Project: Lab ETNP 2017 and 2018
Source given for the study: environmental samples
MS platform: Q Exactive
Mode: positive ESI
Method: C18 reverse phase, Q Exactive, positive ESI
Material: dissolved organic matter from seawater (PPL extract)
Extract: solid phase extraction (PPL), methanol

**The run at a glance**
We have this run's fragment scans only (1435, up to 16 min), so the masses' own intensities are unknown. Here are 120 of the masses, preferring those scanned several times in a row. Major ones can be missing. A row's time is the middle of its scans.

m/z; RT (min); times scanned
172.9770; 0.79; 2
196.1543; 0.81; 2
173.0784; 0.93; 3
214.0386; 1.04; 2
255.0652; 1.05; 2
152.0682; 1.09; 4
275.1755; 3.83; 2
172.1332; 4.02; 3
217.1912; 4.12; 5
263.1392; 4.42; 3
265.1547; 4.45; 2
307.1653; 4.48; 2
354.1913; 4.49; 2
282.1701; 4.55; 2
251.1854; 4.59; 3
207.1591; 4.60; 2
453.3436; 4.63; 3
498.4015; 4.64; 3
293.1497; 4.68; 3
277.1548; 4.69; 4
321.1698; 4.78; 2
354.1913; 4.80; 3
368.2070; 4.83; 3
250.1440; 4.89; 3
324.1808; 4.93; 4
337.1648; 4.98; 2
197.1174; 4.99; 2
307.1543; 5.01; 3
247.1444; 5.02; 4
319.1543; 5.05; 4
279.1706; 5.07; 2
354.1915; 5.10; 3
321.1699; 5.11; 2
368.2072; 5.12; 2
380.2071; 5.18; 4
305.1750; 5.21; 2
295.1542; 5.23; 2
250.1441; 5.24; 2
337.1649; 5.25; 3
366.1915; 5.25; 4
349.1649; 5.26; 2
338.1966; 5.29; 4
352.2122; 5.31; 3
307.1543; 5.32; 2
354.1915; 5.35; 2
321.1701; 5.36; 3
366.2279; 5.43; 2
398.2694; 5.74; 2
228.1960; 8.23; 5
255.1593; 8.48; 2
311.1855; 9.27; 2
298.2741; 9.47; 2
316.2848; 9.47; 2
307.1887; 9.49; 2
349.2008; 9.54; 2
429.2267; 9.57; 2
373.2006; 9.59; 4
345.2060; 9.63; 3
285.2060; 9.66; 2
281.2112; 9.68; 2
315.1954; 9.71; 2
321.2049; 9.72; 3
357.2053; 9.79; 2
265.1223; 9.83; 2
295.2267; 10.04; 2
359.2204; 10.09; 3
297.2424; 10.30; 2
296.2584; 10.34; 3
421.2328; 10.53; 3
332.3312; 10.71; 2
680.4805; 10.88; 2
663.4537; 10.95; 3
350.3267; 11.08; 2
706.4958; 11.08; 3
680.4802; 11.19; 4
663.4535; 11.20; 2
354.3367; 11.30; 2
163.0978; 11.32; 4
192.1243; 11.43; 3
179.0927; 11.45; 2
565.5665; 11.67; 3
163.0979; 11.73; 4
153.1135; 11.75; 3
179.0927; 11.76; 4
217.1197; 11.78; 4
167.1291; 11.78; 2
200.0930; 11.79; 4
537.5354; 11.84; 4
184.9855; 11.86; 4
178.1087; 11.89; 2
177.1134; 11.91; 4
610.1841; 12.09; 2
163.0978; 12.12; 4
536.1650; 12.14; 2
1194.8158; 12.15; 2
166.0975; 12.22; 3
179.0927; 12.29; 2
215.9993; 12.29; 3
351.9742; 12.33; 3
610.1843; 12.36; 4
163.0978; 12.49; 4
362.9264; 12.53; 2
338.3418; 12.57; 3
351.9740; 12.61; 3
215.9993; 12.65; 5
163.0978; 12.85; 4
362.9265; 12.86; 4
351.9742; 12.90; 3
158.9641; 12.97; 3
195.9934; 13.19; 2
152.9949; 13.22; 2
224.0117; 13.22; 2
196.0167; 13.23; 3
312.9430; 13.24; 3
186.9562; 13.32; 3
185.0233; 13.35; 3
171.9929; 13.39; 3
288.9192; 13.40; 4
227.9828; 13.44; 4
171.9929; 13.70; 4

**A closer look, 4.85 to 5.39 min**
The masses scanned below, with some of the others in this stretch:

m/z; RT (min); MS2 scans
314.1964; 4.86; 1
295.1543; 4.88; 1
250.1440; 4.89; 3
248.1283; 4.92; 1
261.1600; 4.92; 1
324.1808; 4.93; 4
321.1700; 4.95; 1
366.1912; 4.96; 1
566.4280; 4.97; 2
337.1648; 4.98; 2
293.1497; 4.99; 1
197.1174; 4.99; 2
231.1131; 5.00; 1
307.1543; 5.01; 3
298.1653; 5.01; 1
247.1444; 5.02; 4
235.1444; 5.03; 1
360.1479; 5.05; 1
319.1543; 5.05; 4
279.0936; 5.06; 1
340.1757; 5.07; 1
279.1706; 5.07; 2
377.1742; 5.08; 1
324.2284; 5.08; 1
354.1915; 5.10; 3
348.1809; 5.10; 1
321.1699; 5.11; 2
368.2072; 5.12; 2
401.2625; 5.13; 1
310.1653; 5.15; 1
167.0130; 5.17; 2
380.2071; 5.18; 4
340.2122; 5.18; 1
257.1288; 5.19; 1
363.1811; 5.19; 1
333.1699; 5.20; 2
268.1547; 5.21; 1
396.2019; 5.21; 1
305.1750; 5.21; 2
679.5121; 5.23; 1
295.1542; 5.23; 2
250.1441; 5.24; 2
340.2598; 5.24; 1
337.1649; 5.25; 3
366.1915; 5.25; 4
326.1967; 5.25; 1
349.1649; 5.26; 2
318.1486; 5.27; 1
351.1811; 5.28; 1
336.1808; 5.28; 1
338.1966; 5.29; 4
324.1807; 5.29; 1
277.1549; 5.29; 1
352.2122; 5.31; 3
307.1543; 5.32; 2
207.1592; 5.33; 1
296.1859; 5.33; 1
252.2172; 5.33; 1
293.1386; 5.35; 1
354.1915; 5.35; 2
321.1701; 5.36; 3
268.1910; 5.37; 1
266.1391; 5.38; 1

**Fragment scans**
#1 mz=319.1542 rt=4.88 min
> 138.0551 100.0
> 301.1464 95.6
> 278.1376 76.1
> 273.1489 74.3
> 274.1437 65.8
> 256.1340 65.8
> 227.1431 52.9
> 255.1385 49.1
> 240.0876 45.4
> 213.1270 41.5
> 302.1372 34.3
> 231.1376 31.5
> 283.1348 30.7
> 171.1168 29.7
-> Losses from the precursor: CH2O2 to 273.1489, CH2O2 + H2O to 255.1385. Fragments with one fitting formula: 171.1168 C13H15+, 138.0551 C7H8NO2+.

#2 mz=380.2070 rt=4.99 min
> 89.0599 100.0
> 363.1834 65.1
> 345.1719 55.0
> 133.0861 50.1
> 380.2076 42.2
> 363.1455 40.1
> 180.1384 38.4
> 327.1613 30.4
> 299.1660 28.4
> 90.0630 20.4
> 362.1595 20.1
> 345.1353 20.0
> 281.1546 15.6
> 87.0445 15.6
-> Ion formula C20H30NO6+; adduct and structure open.

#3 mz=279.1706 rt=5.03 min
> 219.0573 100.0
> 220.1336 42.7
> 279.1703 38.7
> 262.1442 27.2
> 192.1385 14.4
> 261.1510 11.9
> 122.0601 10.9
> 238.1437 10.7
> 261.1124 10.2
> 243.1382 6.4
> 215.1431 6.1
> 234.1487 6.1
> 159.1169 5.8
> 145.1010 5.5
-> Ion formula C15H23N2O3+; adduct and structure open.

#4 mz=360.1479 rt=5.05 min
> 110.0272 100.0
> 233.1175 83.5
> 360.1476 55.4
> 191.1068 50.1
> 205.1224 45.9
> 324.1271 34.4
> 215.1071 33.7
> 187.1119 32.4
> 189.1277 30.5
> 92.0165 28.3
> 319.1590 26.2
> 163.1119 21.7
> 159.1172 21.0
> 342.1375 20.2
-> Ion formula probably C16H26NO6S+. Estimated probability 0.79.
Annotated peaks:
92.0165 = C2H6NOS+
110.0272 = C2H8NO2S+
159.1172 = C12H15+
163.1119 = C11H15O+
187.1119 = C13H15O+
189.1277 = C13H17O+
191.1068 = C12H15O2+
205.1224 = C13H17O2+
215.1071 = C14H15O2+
233.1175 = C14H17O3+
324.1271 = C16H22NO4S+ (2 H2O lost)
342.1375 = C16H24NO5S+ (H2O lost)
360.1476 = precursor

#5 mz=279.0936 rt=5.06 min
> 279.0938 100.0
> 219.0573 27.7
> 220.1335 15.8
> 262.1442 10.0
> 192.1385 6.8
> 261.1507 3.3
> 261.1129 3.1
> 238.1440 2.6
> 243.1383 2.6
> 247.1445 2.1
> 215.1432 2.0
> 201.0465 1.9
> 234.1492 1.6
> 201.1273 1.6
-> Ion formula probably C18H16OP+. This scan alone may not settle the call.

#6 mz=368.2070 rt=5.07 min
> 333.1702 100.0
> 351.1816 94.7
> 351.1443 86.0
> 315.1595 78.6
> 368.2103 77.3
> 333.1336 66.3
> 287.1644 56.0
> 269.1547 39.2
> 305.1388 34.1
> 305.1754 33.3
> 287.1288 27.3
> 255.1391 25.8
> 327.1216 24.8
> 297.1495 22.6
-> Losses from the precursor: NH3 to 351.1816, H2O + NH3 to 333.1702.

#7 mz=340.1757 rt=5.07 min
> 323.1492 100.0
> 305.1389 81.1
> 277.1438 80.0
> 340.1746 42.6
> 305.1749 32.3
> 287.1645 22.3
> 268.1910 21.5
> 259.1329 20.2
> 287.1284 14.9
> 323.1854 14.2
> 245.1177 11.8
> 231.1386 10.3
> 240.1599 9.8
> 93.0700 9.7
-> Ion formula C17H26NO6+; adduct and structure open. Estimated probability 1.00.
Annotated peaks:
93.0700 = C7H9+
231.1386 = C15H19O2+
240.1599 = C13H22NO3+
245.1177 = C15H17O3+
259.1329 = C16H19O3+
268.1910 = C15H26NO3+ (C2O3 lost)
277.1438 = C16H21O4+ (CH5NO2 lost)
287.1284 = C17H19O4+ (2 H2O + NH3 lost)
305.1389 = C17H21O5+ (H2O + NH3 lost)
323.1492 = C17H23O6+ (NH3 lost)
340.1746 = precursor

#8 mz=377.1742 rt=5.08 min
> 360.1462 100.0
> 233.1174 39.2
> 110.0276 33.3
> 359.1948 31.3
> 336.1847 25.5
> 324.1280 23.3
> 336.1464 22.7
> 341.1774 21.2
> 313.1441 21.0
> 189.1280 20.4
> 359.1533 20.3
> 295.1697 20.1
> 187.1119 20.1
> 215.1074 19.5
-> Ion formula probably C16H29N2O6S+. Another ion of the same compound would help confirm this. Estimated probability 0.73.
Annotated peaks:
110.0276 = C2H8NO2S+
187.1119 = C13H15O+
189.1280 = C13H17O+
215.1074 = C14H15O2+
233.1174 = C14H17O3+
295.1697 = C12H27N2O4S+ (C4H2O2 lost)
313.1441 = C11H25N2O6S+ (C5H4 lost)

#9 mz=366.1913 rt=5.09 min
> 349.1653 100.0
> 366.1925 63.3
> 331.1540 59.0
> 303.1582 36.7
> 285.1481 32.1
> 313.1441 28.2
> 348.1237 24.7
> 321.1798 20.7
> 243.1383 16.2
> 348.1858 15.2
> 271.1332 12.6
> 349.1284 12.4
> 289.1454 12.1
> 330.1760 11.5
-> Ion C19H28NO6+, likely [M+NH4]+ of C19H24O6; structure open. Estimated probability 0.94.
Annotated peaks:
243.1383 = C16H19O2+
271.1332 = C17H19O3+
285.1481 = C18H21O3+
313.1441 = C19H21O4+ (2 H2O + NH3 lost)
331.1540 = C19H23O5+ (H2O + NH3 lost)
349.1653 = C19H25O6+ (NH3 lost)
366.1925 = precursor

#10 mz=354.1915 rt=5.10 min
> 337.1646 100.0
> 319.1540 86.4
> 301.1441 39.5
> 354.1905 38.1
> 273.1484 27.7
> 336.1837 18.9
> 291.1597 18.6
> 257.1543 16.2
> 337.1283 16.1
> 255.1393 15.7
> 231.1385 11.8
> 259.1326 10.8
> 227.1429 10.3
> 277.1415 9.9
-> Ion formula C18H28NO6+; adduct and structure open. Estimated probability 1.00.
Annotated peaks:
227.1429 = C16H19O+
231.1385 = C15H19O2+
257.1543 = C17H21O2+
259.1326 = C16H19O3+
273.1484 = C17H21O3+
291.1597 = C17H23O4+ (CH5NO2 lost)
301.1441 = C18H21O4+ (2 H2O + NH3 lost)
319.1540 = C18H23O5+ (H2O + NH3 lost)
337.1646 = C18H25O6+ (NH3 lost)
354.1905 = precursor

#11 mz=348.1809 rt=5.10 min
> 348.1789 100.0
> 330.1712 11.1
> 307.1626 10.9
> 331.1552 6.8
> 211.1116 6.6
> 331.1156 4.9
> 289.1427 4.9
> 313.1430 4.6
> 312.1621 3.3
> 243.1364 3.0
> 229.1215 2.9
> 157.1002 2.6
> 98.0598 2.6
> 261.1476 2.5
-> Ion formula C19H26NO5+; adduct and structure open. Estimated probability 0.95.
Annotated peaks:
98.0598 = C5H8NO+
211.1116 = C15H15O+
289.1427 = C17H21O4+ (C2H5NO lost)
313.1430 = C19H21O4+ (H2O + NH3 lost)
330.1712 = C19H24NO4+ (H2O lost)
331.1552 = C19H23O5+ (NH3 lost)
348.1789 = precursor

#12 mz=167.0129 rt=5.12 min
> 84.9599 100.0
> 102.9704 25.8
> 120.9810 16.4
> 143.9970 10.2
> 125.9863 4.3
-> Likely inorganic or metal-containing ion. Estimated probability 0.80.

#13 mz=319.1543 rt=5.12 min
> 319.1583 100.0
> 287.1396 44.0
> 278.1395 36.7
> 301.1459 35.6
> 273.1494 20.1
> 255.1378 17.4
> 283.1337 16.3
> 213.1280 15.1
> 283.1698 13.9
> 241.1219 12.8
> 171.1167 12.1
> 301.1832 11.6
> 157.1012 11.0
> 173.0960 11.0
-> Losses from the precursor: 2 H2O to 283.1337, CH2O2 to 273.1494, CH2O2 + H2O to 255.1378, C6H10O5 to 157.1012. Fragments with one fitting formula: 171.1167 C13H15+, 157.1012 C12H13+.

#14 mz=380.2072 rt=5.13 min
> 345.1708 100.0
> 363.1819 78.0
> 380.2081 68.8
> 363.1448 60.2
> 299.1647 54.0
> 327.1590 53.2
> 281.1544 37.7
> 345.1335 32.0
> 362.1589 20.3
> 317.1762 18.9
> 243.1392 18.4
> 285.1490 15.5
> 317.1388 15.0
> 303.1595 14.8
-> Ion C20H30NO6+, likely [M+NH4]+ of C20H26O6; structure open. Estimated probability 0.95.
Annotated peaks:
281.1544 = C19H21O2+
285.1490 = C18H21O3+
299.1647 = C19H23O3+
303.1595 = C18H23O4+ (C2H7NO2 lost)
317.1388 = C18H21O5+
327.1590 = C20H23O4+ (2 H2O + NH3 lost)
345.1708 = C20H25O5+ (H2O + NH3 lost)
380.2081 = precursor

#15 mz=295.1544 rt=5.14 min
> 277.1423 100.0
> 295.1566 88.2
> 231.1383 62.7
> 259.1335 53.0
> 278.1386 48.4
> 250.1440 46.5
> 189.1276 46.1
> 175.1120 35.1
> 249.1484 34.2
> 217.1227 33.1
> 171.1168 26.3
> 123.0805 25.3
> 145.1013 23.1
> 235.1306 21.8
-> Losses from the precursor: 2 H2O to 259.1335, CH2O2 to 249.1484, CH2O2 + H2O to 231.1383. Fragments with one fitting formula: 171.1168 C13H15+, 145.1013 C11H13+, 123.0805 C8H11O+.

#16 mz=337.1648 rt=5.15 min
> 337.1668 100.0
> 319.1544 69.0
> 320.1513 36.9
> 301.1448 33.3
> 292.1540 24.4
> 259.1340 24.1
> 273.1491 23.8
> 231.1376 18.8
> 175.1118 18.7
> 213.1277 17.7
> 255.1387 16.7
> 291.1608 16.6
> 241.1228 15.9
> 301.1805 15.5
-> Ion C18H25O6+, likely [M+H]+ of C18H24O6; structure open. Estimated probability 0.90.
Annotated peaks:
175.1118 = C12H15O+
213.1277 = C15H17O+
231.1376 = C15H19O2+
241.1228 = C16H17O2+
255.1387 = C17H19O2+
259.1340 = C16H19O3+ (C2H6O3 lost)
273.1491 = C17H21O3+ (CH2O2 + H2O lost)
319.1544 = C18H23O5+ (H2O lost)
337.1668 = precursor

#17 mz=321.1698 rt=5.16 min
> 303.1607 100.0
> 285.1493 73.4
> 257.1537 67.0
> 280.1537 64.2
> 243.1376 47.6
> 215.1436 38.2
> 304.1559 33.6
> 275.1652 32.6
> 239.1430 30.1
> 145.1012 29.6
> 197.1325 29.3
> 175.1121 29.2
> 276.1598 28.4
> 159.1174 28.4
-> Losses from the precursor: H2O to 303.1607, 2 H2O to 285.1493, CH2O2 to 275.1652, CH2O2 + H2O to 257.1537. Fragments with one fitting formula: 159.1174 C12H15+, 145.1012 C11H13+.

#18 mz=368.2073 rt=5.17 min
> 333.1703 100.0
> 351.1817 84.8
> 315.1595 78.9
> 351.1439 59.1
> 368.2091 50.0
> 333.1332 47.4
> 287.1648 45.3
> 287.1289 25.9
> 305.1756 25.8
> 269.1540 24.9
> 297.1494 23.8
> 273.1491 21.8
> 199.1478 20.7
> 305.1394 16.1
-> Ion C19H30NO6+, likely [M+NH4]+ of C19H26O6; structure open. Estimated probability 0.96.
Annotated peaks:
199.1478 = C15H19+
269.1540 = C18H21O2+
273.1491 = C17H21O3+
287.1289 = C17H19O4+
287.1648 = C18H23O3+
297.1494 = C19H21O3+
305.1394 = C17H21O5+
305.1756 = C18H25O4+ (CH5NO2 lost)
315.1595 = C19H23O4+ (2 H2O + NH3 lost)
333.1703 = C19H25O5+ (H2O + NH3 lost)
368.2091 = precursor

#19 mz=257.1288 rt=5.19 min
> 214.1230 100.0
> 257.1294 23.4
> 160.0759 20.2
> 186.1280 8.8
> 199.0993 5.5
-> Ion formula C15H17N2O2+; adduct and structure open. Estimated probability 1.00.
Annotated peaks:
160.0759 = C10H10NO+ (C5H7NO lost)
186.1280 = C13H16N+ (C2HNO2 lost)
214.1230 = C14H16NO+ (HNCO lost)
257.1294 = precursor

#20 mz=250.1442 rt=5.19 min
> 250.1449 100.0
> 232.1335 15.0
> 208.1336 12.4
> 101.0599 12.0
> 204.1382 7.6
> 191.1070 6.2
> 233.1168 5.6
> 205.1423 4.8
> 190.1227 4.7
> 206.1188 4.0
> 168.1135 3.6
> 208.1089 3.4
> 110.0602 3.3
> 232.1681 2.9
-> Ion formula C14H20NO3+; adduct and structure open. Estimated probability 0.99.
Annotated peaks:
101.0599 = C5H9O2+
110.0602 = C6H8NO+
190.1227 = C12H16NO+ (C2H4O2 lost)
191.1070 = C12H15O2+ (C2H5NO lost)
204.1382 = C13H18NO+ (CH2O2 lost)
208.1089 = C12H16O3+•
208.1336 = C12H18NO2+ (C2H2O lost)
232.1335 = C14H18NO2+ (H2O lost)
233.1168 = C14H17O3+ (NH3 lost)
250.1449 = precursor

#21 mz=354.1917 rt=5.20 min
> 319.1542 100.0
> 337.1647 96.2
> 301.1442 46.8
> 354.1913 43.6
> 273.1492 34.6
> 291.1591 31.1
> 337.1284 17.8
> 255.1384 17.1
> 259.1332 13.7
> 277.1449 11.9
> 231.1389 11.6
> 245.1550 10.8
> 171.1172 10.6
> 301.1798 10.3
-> Ion C18H28NO6+, likely [M+NH4]+ of C18H24O6; structure open. Estimated probability 0.98.
Annotated peaks:
171.1172 = C13H15+
231.1389 = C15H19O2+
255.1384 = C17H19O2+
259.1332 = C16H19O3+
273.1492 = C17H21O3+
291.1591 = C17H23O4+ (CH5NO2 lost)
301.1442 = C18H21O4+ (2 H2O + NH3 lost)
319.1542 = C18H23O5+ (H2O + NH3 lost)
337.1647 = C18H25O6+ (NH3 lost)
354.1913 = precursor

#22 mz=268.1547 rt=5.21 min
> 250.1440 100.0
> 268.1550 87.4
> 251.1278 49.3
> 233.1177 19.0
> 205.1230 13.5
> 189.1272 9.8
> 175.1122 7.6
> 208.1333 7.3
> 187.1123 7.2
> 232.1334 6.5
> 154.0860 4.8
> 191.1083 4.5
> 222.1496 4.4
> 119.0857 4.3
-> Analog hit: Cycloheximide | CC1CC(C)C(=O)C(C(O)CC2CC(=O)N=C(O)C2)C1 | [M+H]+ | delta -14.0157 | -CH2. Likely C14H21NO4, observed as [M+H]+. Treat the relationship as a lead only.
Annotated peaks:
119.0857 = C9H11+
187.1123 = C13H15O+
189.1272 = C13H17O+ (CH5NO3 lost)
205.1230 = C13H17O2+ (CH5NO2 lost)
222.1496 = C13H20NO2+ (CH2O2 lost)
232.1334 = C14H18NO2+ (2 H2O lost)
233.1177 = C14H17O3+ (H2O + NH3 lost)
250.1440 = C14H20NO3+ (H2O lost)
251.1278 = C14H19O4+ (NH3 lost)
268.1550 = precursor

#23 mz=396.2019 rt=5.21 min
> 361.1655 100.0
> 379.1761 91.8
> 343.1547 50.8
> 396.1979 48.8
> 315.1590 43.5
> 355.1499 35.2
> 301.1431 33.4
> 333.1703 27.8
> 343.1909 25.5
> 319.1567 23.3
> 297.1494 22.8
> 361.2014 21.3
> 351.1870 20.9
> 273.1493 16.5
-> Ion C20H30NO7+, likely [M+NH4]+ of C20H26O7; structure open. Estimated probability 0.93.
Annotated peaks:
273.1493 = C17H21O3+
297.1494 = C19H21O3+
301.1431 = C18H21O4+
315.1590 = C19H23O4+
333.1703 = C19H25O5+ (CH5NO2 lost)
343.1547 = C20H23O5+ (2 H2O + NH3 lost)
361.1655 = C20H25O6+ (H2O + NH3 lost)
379.1761 = C20H27O7+ (NH3 lost)
396.1979 = precursor

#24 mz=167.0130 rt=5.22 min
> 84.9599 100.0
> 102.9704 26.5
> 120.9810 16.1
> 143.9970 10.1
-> Likely inorganic or metal-containing ion. Estimated probability 0.80.

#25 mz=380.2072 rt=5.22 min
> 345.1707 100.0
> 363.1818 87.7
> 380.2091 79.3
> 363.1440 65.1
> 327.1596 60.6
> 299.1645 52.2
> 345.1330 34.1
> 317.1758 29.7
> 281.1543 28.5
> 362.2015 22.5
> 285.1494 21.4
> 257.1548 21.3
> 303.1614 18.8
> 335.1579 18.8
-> Ion C20H30NO6+, likely [M+NH4]+ of C20H26O6; structure open. Estimated probability 0.95.
Annotated peaks:
257.1548 = C17H21O2+
281.1543 = C19H21O2+
285.1494 = C18H21O3+
299.1645 = C19H23O3+
317.1758 = C19H25O4+ (CH5NO2 lost)
327.1596 = C20H23O4+ (2 H2O + NH3 lost)
345.1707 = C20H25O5+ (H2O + NH3 lost)
380.2091 = precursor

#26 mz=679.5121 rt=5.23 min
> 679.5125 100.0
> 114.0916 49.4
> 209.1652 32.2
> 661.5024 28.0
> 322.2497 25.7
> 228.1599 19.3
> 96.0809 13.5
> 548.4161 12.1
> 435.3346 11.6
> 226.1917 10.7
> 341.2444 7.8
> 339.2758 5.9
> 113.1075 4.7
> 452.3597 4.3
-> Ion formula probably C36H67N6O6+. This scan alone may not settle the call. Estimated probability 0.79.
Annotated peaks:
96.0809 = C6H10N+
113.1075 = C6H13N2+
114.0916 = C6H12NO+
209.1652 = C12H21N2O+
226.1917 = C12H24N3O+
228.1599 = C12H22NO3+
322.2497 = C18H32N3O2+
339.2758 = C18H35N4O2+
452.3597 = C24H46N5O3+
548.4161 = C30H54N5O4+
661.5024 = C36H65N6O5+ (H2O lost)
679.5125 = precursor

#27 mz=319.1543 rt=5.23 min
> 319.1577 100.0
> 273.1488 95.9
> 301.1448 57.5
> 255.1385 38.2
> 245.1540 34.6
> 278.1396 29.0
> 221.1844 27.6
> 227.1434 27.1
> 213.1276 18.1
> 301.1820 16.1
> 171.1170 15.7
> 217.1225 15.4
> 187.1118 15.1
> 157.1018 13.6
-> Comes out with scan 21, and the two masses fit one molecule, C18H24O6, as [M+NH4]+ there and [M+H-H2O]+ here. Going by this scan only: Losses from the precursor: H2O to 301.1448, CH2O2 to 273.1488, CH2O2 + H2O to 255.1385, C2H2O3 to 245.1540. Fragments with one fitting formula: 171.1170 C13H15+, 157.1018 C12H13+.

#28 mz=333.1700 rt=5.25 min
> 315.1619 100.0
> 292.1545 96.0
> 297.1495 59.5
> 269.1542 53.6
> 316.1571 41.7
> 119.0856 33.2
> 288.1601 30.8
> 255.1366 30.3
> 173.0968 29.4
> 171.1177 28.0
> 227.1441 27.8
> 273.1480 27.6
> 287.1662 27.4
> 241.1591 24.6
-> Elutes with scan 18, and the two masses fit one molecule, C19H26O6, as [M+NH4]+ there and [M+H-H2O]+ here. Without that clue: Losses from the precursor: 2 H2O to 297.1495, C2H4O2 to 273.1480, CH2O2 + H2O to 269.1542, C6H10O5 to 171.1177. Fragments with one fitting formula: 119.0856 C9H11+.

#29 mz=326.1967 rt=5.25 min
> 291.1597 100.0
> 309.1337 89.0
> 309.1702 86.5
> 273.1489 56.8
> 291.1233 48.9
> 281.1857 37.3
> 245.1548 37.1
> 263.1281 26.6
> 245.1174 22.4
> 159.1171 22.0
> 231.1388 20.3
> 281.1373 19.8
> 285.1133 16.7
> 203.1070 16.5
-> Ion C17H28NO5+, likely [M+NH4]+ of C17H24O5; structure open. Estimated probability 0.97.
Annotated peaks:
159.1171 = C12H15+
231.1388 = C15H19O2+
245.1174 = C15H17O3+
245.1548 = C16H21O2+
263.1281 = C15H19O4+
273.1489 = C17H21O3+ (2 H2O + NH3 lost)
291.1597 = C17H23O4+ (H2O + NH3 lost)
309.1702 = C17H25O5+ (NH3 lost)

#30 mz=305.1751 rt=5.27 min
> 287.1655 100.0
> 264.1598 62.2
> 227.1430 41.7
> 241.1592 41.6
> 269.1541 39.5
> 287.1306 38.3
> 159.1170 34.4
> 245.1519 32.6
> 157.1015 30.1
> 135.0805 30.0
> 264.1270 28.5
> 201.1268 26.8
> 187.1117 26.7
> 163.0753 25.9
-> Losses from the precursor: H2O to 287.1655, 2 H2O to 269.1541, CH2O2 + H2O to 241.1592, C6H10O4 to 159.1170. Fragments with one fitting formula: 159.1170 C12H15+, 157.1015 C12H13+, 135.0805 C9H11O+.

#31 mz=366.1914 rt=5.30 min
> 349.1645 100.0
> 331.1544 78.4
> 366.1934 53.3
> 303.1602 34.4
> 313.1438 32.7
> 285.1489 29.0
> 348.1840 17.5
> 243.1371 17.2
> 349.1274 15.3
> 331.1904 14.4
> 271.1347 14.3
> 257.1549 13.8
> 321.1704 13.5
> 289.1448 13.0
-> Ion formula C19H28NO6+; adduct and structure open. Estimated probability 1.00.
Annotated peaks:
285.1489 = C18H21O3+
303.1602 = C18H23O4+ (CH5NO2 lost)
313.1438 = C19H21O4+ (2 H2O + NH3 lost)
321.1704 = C18H25O5+ (CH3NO lost)
331.1544 = C19H23O5+ (H2O + NH3 lost)
349.1645 = C19H25O6+ (NH3 lost)
366.1934 = precursor

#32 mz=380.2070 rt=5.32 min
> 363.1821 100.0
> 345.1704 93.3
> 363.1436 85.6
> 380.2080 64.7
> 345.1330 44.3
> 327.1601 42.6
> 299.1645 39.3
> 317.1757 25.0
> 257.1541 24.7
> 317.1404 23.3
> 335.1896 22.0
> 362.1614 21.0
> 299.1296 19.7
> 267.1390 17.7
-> Ion C20H30NO6+, likely [M+NH4]+ of C20H26O6; structure open. Estimated probability 0.96.
Annotated peaks:
257.1541 = C17H21O2+
267.1390 = C18H19O2+
299.1645 = C19H23O3+
317.1757 = C19H25O4+ (CH5NO2 lost)
327.1601 = C20H23O4+ (2 H2O + NH3 lost)
345.1704 = C20H25O5+ (H2O + NH3 lost)
380.2080 = precursor

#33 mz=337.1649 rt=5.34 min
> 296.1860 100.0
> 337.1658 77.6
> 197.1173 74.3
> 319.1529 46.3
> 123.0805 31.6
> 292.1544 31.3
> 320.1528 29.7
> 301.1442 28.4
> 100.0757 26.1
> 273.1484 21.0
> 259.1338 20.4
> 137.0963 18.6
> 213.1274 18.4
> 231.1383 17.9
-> Ion C18H25O6+, likely [M+H]+ of C18H24O6; structure open. Estimated probability 0.84.
Annotated peaks:
123.0805 = C8H11O+
137.0963 = C9H13O+
197.1173 = C11H17O3+
213.1274 = C15H17O+
231.1383 = C15H19O2+
259.1338 = C16H19O3+ (C2H6O3 lost)
273.1484 = C17H21O3+ (CH2O2 + H2O lost)
301.1442 = C18H21O4+ (2 H2O lost)
337.1658 = precursor

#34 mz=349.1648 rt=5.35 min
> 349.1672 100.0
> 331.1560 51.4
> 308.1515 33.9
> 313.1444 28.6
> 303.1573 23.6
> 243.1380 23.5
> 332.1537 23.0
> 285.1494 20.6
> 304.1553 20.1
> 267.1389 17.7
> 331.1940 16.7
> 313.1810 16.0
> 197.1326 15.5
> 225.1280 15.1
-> This mass peaks at the same time as that of scan 9, and together they fit one molecule, C19H24O6, as [M+NH4]+ there and [M+H]+ here. Without that clue: Losses from the precursor: 2 H2O to 313.1444, CH2O2 + H2O to 285.1494.

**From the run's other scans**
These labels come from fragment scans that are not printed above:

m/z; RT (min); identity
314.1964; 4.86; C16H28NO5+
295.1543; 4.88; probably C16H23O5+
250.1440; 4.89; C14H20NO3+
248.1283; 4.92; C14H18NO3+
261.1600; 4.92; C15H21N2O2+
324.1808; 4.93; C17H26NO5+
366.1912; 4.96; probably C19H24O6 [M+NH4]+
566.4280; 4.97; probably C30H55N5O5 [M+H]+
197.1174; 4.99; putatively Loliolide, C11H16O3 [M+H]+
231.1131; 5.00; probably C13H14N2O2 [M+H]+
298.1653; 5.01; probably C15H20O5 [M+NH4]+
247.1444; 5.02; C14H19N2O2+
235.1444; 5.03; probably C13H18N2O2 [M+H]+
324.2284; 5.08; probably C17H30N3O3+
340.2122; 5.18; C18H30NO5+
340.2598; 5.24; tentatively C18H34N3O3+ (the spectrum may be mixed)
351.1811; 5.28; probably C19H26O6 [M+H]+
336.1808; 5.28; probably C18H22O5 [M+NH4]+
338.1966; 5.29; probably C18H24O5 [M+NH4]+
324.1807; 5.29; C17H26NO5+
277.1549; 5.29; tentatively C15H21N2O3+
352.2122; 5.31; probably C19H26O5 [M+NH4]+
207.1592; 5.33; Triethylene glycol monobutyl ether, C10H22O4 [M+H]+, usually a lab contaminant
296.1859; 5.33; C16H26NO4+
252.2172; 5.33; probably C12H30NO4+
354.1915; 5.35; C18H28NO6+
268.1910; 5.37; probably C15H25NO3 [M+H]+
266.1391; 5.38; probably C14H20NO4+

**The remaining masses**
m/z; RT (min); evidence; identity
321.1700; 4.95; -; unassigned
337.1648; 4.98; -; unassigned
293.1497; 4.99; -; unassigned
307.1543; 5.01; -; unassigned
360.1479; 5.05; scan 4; tentatively C16H26NO6S+
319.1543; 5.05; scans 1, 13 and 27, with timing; probably [M+H-H2O]+ of the molecule that gives 354.1915 (C18H24O6)
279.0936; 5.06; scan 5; tentatively C18H16OP+
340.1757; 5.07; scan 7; C17H26NO6+
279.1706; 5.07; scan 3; probably C15H23N2O3+
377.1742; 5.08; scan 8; tentatively C16H29N2O6S+
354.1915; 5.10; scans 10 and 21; probably C18H24O6 [M+NH4]+
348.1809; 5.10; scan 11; C19H26NO5+
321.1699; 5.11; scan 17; unassigned
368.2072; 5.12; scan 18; probably C19H26O6 [M+NH4]+
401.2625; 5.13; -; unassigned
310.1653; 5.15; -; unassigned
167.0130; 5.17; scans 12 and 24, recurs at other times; probably an inorganic or metal-containing ion (perhaps background, or a peak's tail)
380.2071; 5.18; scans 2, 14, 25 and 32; probably C20H26O6 [M+NH4]+
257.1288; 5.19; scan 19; C15H17N2O2+
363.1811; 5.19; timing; probably [M+H]+ of the molecule that gives 380.2071 (C20H26O6)
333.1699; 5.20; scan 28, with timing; probably [M+H-H2O]+ of the molecule that gives 368.2072 (C19H26O6)
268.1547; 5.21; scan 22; probably C14H21NO4 [M+H]+
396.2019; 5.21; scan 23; probably C20H26O7 [M+NH4]+
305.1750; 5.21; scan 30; unassigned
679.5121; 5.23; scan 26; tentatively C36H67N6O6+
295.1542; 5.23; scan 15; unassigned
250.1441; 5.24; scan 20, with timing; probably [M+H-H2O]+ of the molecule that gives 268.1547 (C14H21NO4)
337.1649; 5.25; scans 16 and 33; probably C18H24O6 [M+H]+
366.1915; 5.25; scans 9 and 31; probably C19H24O6 [M+NH4]+
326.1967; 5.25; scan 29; probably C17H24O5 [M+NH4]+
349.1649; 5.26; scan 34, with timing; probably [M+H]+ of the molecule that gives 366.1915 (C19H24O6)
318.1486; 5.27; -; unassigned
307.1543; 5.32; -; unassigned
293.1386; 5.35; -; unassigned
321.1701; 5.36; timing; probably [M+H]+ of the molecule that gives 338.1966 (C18H24O5)

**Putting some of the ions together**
- At 5.10 min, 2 masses probably come from one molecule, C18H24O6: 354.1915 [M+NH4]+ and 319.1543 [M+H-H2O]+.
- At 5.12 min, 2 masses probably come from one molecule, C19H26O6: 368.2072 [M+NH4]+ and 333.1699 [M+H-H2O]+.
- At 5.18 min, 2 masses probably come from one molecule, C20H26O6: 380.2071 [M+NH4]+ and 363.1811 [M+H]+.
- At 5.21 min, 2 masses probably come from one molecule, C14H21NO4: 268.1547 [M+H]+ and 250.1441 [M+H-H2O]+.
- At 5.25 min, 2 masses probably come from one molecule, C19H24O6: 366.1915 [M+NH4]+ and 349.1649 [M+H]+.
- At 5.29 min, 2 masses probably come from one molecule, C18H24O5: 338.1966 [M+NH4]+ and 321.1701 [M+H]+.